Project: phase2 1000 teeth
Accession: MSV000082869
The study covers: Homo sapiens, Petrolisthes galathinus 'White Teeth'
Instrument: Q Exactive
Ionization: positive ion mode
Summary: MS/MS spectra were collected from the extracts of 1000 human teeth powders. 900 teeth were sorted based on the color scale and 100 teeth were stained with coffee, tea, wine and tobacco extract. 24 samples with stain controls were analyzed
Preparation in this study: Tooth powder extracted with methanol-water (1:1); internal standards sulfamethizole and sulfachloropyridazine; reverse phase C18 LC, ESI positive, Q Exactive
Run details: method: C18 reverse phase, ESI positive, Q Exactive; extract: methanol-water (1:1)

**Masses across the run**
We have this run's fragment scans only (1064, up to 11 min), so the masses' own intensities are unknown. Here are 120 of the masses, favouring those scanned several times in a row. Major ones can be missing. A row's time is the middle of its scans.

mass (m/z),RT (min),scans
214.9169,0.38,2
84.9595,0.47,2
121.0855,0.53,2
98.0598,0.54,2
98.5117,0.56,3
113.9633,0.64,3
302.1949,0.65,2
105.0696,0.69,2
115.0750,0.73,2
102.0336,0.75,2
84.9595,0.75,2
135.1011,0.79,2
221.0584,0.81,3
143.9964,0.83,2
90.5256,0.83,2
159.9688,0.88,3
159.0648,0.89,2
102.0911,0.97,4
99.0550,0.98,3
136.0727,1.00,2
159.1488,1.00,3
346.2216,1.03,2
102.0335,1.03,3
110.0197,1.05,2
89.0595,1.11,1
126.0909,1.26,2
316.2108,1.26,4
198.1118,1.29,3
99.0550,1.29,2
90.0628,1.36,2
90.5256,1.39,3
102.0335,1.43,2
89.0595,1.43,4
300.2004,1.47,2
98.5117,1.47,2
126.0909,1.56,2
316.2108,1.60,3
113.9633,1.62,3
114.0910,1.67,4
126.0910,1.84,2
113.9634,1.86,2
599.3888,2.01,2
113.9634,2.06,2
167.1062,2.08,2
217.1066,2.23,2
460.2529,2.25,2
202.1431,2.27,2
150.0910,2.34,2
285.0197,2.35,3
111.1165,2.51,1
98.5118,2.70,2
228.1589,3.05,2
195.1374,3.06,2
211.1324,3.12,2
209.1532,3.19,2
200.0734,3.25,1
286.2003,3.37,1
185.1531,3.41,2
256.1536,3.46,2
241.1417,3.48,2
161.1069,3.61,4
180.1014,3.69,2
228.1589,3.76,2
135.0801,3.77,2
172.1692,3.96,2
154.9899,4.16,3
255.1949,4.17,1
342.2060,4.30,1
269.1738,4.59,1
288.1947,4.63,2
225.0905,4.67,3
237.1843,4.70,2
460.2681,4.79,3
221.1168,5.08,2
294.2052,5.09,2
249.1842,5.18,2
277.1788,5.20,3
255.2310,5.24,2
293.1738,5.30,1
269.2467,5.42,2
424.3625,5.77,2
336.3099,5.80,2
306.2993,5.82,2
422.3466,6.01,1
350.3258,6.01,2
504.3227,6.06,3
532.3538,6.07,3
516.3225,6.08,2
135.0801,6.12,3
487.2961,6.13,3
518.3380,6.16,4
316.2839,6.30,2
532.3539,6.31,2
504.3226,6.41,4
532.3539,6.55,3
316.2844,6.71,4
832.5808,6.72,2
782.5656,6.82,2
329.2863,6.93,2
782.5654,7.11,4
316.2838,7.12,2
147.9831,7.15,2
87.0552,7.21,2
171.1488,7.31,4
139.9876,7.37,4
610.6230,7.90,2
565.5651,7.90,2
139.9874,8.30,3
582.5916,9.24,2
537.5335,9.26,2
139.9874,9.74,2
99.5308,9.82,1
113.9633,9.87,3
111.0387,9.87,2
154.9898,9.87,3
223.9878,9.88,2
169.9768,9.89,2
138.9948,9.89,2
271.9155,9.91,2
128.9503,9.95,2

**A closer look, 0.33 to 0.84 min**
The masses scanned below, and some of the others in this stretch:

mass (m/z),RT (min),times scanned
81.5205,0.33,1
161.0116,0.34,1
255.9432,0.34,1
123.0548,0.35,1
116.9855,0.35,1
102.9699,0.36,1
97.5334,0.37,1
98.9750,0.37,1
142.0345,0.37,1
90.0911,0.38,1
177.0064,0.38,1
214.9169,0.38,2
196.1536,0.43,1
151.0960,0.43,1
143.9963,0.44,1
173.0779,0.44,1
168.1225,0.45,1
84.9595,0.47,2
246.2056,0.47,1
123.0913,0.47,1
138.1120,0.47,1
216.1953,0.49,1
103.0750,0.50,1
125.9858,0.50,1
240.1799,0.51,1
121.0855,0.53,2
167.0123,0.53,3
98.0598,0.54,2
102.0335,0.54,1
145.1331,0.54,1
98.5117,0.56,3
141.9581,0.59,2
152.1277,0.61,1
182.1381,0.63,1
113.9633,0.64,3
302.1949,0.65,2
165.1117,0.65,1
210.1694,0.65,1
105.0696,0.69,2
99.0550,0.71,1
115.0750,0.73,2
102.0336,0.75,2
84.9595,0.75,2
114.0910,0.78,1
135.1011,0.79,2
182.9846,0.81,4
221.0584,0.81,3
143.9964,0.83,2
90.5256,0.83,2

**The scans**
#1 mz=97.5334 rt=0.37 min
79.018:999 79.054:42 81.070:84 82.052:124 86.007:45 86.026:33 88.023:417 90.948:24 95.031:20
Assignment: No confident formula. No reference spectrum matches.

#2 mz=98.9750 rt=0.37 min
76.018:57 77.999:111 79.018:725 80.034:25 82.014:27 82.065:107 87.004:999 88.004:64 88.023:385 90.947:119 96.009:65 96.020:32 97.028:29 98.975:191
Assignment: No confident formula. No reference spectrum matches.

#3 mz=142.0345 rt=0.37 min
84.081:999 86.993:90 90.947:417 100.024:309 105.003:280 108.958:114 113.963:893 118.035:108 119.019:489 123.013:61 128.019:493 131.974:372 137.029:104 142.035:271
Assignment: Precursor loses C2H2O to 100.024. No confident formula. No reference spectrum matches.

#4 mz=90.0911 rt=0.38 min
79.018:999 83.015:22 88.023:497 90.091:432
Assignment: Ion formula probably C4H12NO+. Some main peaks are unassigned, so the spectrum may be mixed.

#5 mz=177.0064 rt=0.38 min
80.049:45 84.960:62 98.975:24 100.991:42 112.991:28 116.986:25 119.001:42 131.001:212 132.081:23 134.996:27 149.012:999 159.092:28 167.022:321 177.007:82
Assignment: Likely metal adduct ion.

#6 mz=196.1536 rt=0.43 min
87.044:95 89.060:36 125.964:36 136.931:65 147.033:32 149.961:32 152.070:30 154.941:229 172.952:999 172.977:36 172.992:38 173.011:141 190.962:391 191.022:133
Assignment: Ion formula probably C8H22NO4+. Another ion of the same compound would help confirm this. Some main peaks are unassigned, so the spectrum may be mixed.

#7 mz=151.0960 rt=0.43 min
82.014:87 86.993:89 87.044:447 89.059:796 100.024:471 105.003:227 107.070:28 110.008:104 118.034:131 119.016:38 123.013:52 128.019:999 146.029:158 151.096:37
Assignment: The ion is C6H15O4+. Some main peaks are unassigned, so the spectrum may be mixed.

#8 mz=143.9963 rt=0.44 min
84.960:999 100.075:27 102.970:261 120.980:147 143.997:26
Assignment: Likely inorganic or metal-containing ion.

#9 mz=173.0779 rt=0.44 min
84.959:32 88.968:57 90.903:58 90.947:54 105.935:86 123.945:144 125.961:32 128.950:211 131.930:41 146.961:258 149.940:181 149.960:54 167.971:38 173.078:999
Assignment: Likely inorganic or metal-containing ion. A better scan would help confirm this.

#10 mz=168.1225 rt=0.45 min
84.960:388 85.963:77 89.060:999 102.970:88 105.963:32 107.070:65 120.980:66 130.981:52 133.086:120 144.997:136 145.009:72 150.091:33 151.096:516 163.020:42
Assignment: [M+NH4]+ of C6H14O4; best candidate, uncertain: Triethylene glycol, OCCOCCOCCO. Likely class: Organooxygen compounds.
Annotated peaks: 89.060 C4H9O2+; 107.070 C4H11O3+ (C2H7NO lost); 133.086 C6H13O3+ (H2O + NH3 lost); 151.096 C6H15O4+ (NH3 lost)
Candidates for C6H14O4 [M+NH4]+, with the chance of each: Triethylene glycol, OCCOCCOCCO 63%; other 37%

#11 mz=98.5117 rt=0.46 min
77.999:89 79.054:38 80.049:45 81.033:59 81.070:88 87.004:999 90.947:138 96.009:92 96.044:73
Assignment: No confident formula. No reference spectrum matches.

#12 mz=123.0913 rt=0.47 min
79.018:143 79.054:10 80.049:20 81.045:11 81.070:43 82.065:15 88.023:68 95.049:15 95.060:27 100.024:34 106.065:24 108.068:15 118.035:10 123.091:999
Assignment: C7H11N2+; most likely C7H10N2 as [M+H]+. No structure assigned.

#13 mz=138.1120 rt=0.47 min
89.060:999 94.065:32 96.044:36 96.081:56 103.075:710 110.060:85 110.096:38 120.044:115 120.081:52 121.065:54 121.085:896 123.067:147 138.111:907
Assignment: [M+NH4]+ of C5H12O3, probably 2-(2-Methoxyethoxy)ethanol, COCCOCCO. Likely class: Organooxygen compounds.
Annotated peaks: 89.060 C4H9O2+; 103.075 C5H11O2+ (H2O + NH3 lost); 121.085 C5H13O3+ (NH3 lost); 138.111 C5H16NO3+ (precursor)
Candidates for C5H12O3 [M+NH4]+, with the chance of each: 2-(2-Methoxyethoxy)ethanol, COCCOCCO 80%; other 20%

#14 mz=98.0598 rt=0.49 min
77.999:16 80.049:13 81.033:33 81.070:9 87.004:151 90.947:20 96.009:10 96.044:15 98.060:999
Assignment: The ion is C5H8NO+.

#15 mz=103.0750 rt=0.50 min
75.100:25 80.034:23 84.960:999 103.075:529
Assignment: Ion formula probably C5H11O2+. Possibly formed in the source.

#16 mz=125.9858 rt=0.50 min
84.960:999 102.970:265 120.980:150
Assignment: Likely calcium adduct ion: CaC3H4NO2+.

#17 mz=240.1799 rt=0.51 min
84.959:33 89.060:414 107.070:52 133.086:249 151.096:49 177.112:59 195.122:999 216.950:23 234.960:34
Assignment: Tentatively 3,6,9,12-Tetraoxatetradecan-1-ol, CCOCCOCCOCCOCCO or a related isomer (C10H22O5, [M+NH4]+). Likely class: Organooxygen compounds.
Annotated peaks: 89.060 C4H9O2+; 107.070 C4H11O3+; 151.096 C6H15O4+ (C4H11NO lost); 177.112 C8H17O4+; 195.122 C8H19O5+ (C2H7N lost)
Candidates for C10H22O5 [M+NH4]+, with the chance of each: 3,6,9,12-Tetraoxatetradecan-1-ol, CCOCCOCCOCCOCCO 42%; other 58%

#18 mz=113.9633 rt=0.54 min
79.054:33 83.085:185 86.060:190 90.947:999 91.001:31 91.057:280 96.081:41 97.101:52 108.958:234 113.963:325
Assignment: No confident formula. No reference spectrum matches.

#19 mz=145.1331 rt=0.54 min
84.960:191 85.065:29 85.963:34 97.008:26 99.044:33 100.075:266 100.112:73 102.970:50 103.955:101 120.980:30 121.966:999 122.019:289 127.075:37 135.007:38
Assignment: The ion is C7H17N2O+. A better scan would help confirm this. Some main peaks are unassigned, so the spectrum may be mixed.

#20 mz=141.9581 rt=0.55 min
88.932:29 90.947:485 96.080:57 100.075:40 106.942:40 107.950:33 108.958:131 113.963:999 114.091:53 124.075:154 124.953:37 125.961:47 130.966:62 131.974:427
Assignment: Likely iron adduct ion: FeC3H4NO2+.

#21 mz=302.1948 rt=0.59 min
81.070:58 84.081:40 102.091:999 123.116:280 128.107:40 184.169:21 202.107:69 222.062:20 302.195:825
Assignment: [M+H]+ of C15H27NO5; best candidate, uncertain: CC1(C)CC(OC(=O)CCC(=O)O)CC(C)(C)N1CCO.
Annotated peaks: 81.070 C6H9+; 84.081 C5H10N+; 102.091 C5H12NO+; 123.116 C9H15+; 202.107 C9H16NO4+; 302.195 C15H28NO5+ (precursor)
Candidates for C15H27NO5 [M+H]+, with the chance of each: CC1(C)CC(OC(=O)CCC(=O)O)CC(C)(C)N1CCO 55%; CC1(C)CC(O)CC(C)(C)N1CCOC(=O)CCC(=O)O 7%; CCON1C(C)(C)CC(OC(=O)CCC(=O)O)CC1(C)C 3%; other 35%

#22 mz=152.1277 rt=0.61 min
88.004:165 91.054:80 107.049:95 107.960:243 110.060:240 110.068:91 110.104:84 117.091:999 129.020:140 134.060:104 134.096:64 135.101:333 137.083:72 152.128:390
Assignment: C6H18NO3+; most likely C6H14O3 as [M+NH4]+. No structure assigned. A better scan would help confirm this.
Annotated peaks: 117.091 C6H13O2+ (H2O + NH3 lost); 135.101 C6H15O3+ (NH3 lost); 152.128 C6H18NO3+ (precursor)
Candidates for C6H14O3 [M+NH4]+, with the chance of each: Trimethylolpropane, CCC(CO)(CO)CO 10%; 1,1'-oxydi-2-propanol, CC(O)COCC(C)O 6%; other 84%

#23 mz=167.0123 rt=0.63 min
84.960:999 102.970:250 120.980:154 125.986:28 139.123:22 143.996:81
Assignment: Likely inorganic or metal-containing ion.

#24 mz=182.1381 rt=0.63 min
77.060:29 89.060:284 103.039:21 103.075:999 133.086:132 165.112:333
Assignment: [M+NH4]+ of C7H16O4, probably Triethylene glycol monomethyl ether, COCCOCCOCCO. Likely class: Organooxygen compounds.
Annotated peaks: 89.060 C4H9O2+; 103.075 C5H11O2+; 133.086 C6H13O3+; 165.112 C7H17O4+ (NH3 lost)
Candidates for C7H16O4 [M+NH4]+, with the chance of each: Triethylene glycol monomethyl ether, COCCOCCOCCO 80%; other 20%

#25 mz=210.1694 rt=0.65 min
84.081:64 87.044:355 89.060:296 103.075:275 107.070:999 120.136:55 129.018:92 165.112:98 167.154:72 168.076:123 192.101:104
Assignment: Ion formula probably C9H24NO4+.
Annotated peaks: 87.044 C4H7O2+; 89.060 C4H9O2+; 103.075 C5H11O2+; 107.070 C4H11O3+; 165.112 C7H17O4+ (C2H7N lost)

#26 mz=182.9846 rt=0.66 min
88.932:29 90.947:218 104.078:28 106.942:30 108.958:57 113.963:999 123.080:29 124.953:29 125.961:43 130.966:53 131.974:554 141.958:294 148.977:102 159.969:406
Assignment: Likely iron adduct ion: FeC5H7N2O2+.

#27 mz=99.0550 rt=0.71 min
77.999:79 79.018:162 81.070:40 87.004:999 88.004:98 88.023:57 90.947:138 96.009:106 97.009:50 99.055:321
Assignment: The ion is C4H7N2O+. A better scan would help confirm this. Some main peaks are unassigned, so the spectrum may be mixed.

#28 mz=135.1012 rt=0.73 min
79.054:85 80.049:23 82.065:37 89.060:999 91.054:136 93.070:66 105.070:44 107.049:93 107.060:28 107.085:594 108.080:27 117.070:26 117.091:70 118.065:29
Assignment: Precursor loses C2H6O to 89.060. Small ions: 117.091 C6H13O2+, 89.060 C4H9O2+. No confident formula. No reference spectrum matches.

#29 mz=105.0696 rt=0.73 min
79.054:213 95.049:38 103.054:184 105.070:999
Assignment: The ion is C8H9+.

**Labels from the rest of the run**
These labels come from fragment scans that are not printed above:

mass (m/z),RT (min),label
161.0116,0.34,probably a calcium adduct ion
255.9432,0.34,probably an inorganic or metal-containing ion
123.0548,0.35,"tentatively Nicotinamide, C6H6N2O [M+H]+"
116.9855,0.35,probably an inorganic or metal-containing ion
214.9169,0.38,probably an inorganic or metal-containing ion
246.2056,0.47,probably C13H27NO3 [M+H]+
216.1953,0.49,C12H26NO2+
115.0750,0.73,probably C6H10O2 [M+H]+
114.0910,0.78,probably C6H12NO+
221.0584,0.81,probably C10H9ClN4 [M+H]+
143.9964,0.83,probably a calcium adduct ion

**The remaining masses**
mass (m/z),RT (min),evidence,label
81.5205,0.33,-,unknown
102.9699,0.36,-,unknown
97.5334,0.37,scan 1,unknown
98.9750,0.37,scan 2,unknown
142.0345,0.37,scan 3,unknown
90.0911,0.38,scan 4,tentatively C4H12NO+ (the spectrum may be mixed)
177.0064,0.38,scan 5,probably a metal adduct ion
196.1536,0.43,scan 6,tentatively C8H22NO4+ (the spectrum may be mixed)
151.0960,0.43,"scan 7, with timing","probably [M+H]+ of the molecule that gives 168.1225 (tentatively Triethylene glycol), usually a lab contaminant"
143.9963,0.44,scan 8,probably an inorganic or metal-containing ion
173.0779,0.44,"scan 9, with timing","probably [M+Na]+ of the molecule that gives 168.1225 (tentatively Triethylene glycol), usually a lab contaminant"
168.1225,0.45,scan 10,"tentatively Triethylene glycol, C6H14O4 [M+NH4]+, usually a lab contaminant"
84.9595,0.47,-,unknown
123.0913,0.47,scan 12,probably C7H10N2 [M+H]+
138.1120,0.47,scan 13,"likely 2-(2-Methoxyethoxy)ethanol, C5H12O3 [M+NH4]+, usually a lab contaminant"
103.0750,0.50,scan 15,tentatively C5H11O2+
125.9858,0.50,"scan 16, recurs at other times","probably a calcium adduct ion (perhaps background, or a peak's tail)"
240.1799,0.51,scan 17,"tentatively 3,6,9,12-Tetraoxatetradecan-1-ol or an isomer, C10H22O5 [M+NH4]+, usually a lab contaminant"
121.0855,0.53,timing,"probably [M+H]+ of the molecule that gives 138.1120 (likely 2-(2-Methoxyethoxy)ethanol), usually a lab contaminant"
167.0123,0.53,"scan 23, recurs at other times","probably an inorganic or metal-containing ion (perhaps background, or a peak's tail)"
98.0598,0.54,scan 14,probably C5H8NO+
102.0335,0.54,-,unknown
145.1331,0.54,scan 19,probably C7H17N2O+ (the spectrum may be mixed)
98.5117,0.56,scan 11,unknown
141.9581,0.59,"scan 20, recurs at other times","probably an iron adduct ion (perhaps background, or a peak's tail)"
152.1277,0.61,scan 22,probably C6H14O3 [M+NH4]+
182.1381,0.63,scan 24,"likely Triethylene glycol monomethyl ether, C7H16O4 [M+NH4]+, usually a lab contaminant"
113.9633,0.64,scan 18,unknown
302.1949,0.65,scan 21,"tentatively CC1(C)CC(OC(=O)CCC(=O)O)CC(C)(C)N1CCO, C15H27NO5 [M+H]+, usually a lab contaminant"
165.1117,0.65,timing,"probably [M+H]+ of the molecule that gives 182.1381 (likely Triethylene glycol monomethyl ether), usually a lab contaminant"
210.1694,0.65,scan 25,tentatively C9H24NO4+
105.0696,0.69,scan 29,probably C8H9+
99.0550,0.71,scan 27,probably C4H7N2O+ (the spectrum may be mixed)
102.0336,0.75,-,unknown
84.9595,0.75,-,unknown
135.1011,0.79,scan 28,unknown
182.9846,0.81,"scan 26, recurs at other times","probably an iron adduct ion (perhaps background, or a peak's tail)"
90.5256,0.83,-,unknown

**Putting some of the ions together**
- At 0.45 min, 3 masses probably come from one molecule, tentatively Triethylene glycol (C6H14O4), usually a lab contaminant: 168.1225 [M+NH4]+, 151.0960 [M+H]+ and 173.0779 [M+Na]+.
- At 0.47 min, 2 masses probably come from one molecule, likely 2-(2-Methoxyethoxy)ethanol (C5H12O3), usually a lab contaminant: 138.1120 [M+NH4]+ and 121.0855 [M+H]+.
- At 0.63 min, 2 masses probably come from one molecule, likely Triethylene glycol monomethyl ether (C7H16O4), usually a lab contaminant: 182.1381 [M+NH4]+ and 165.1117 [M+H]+.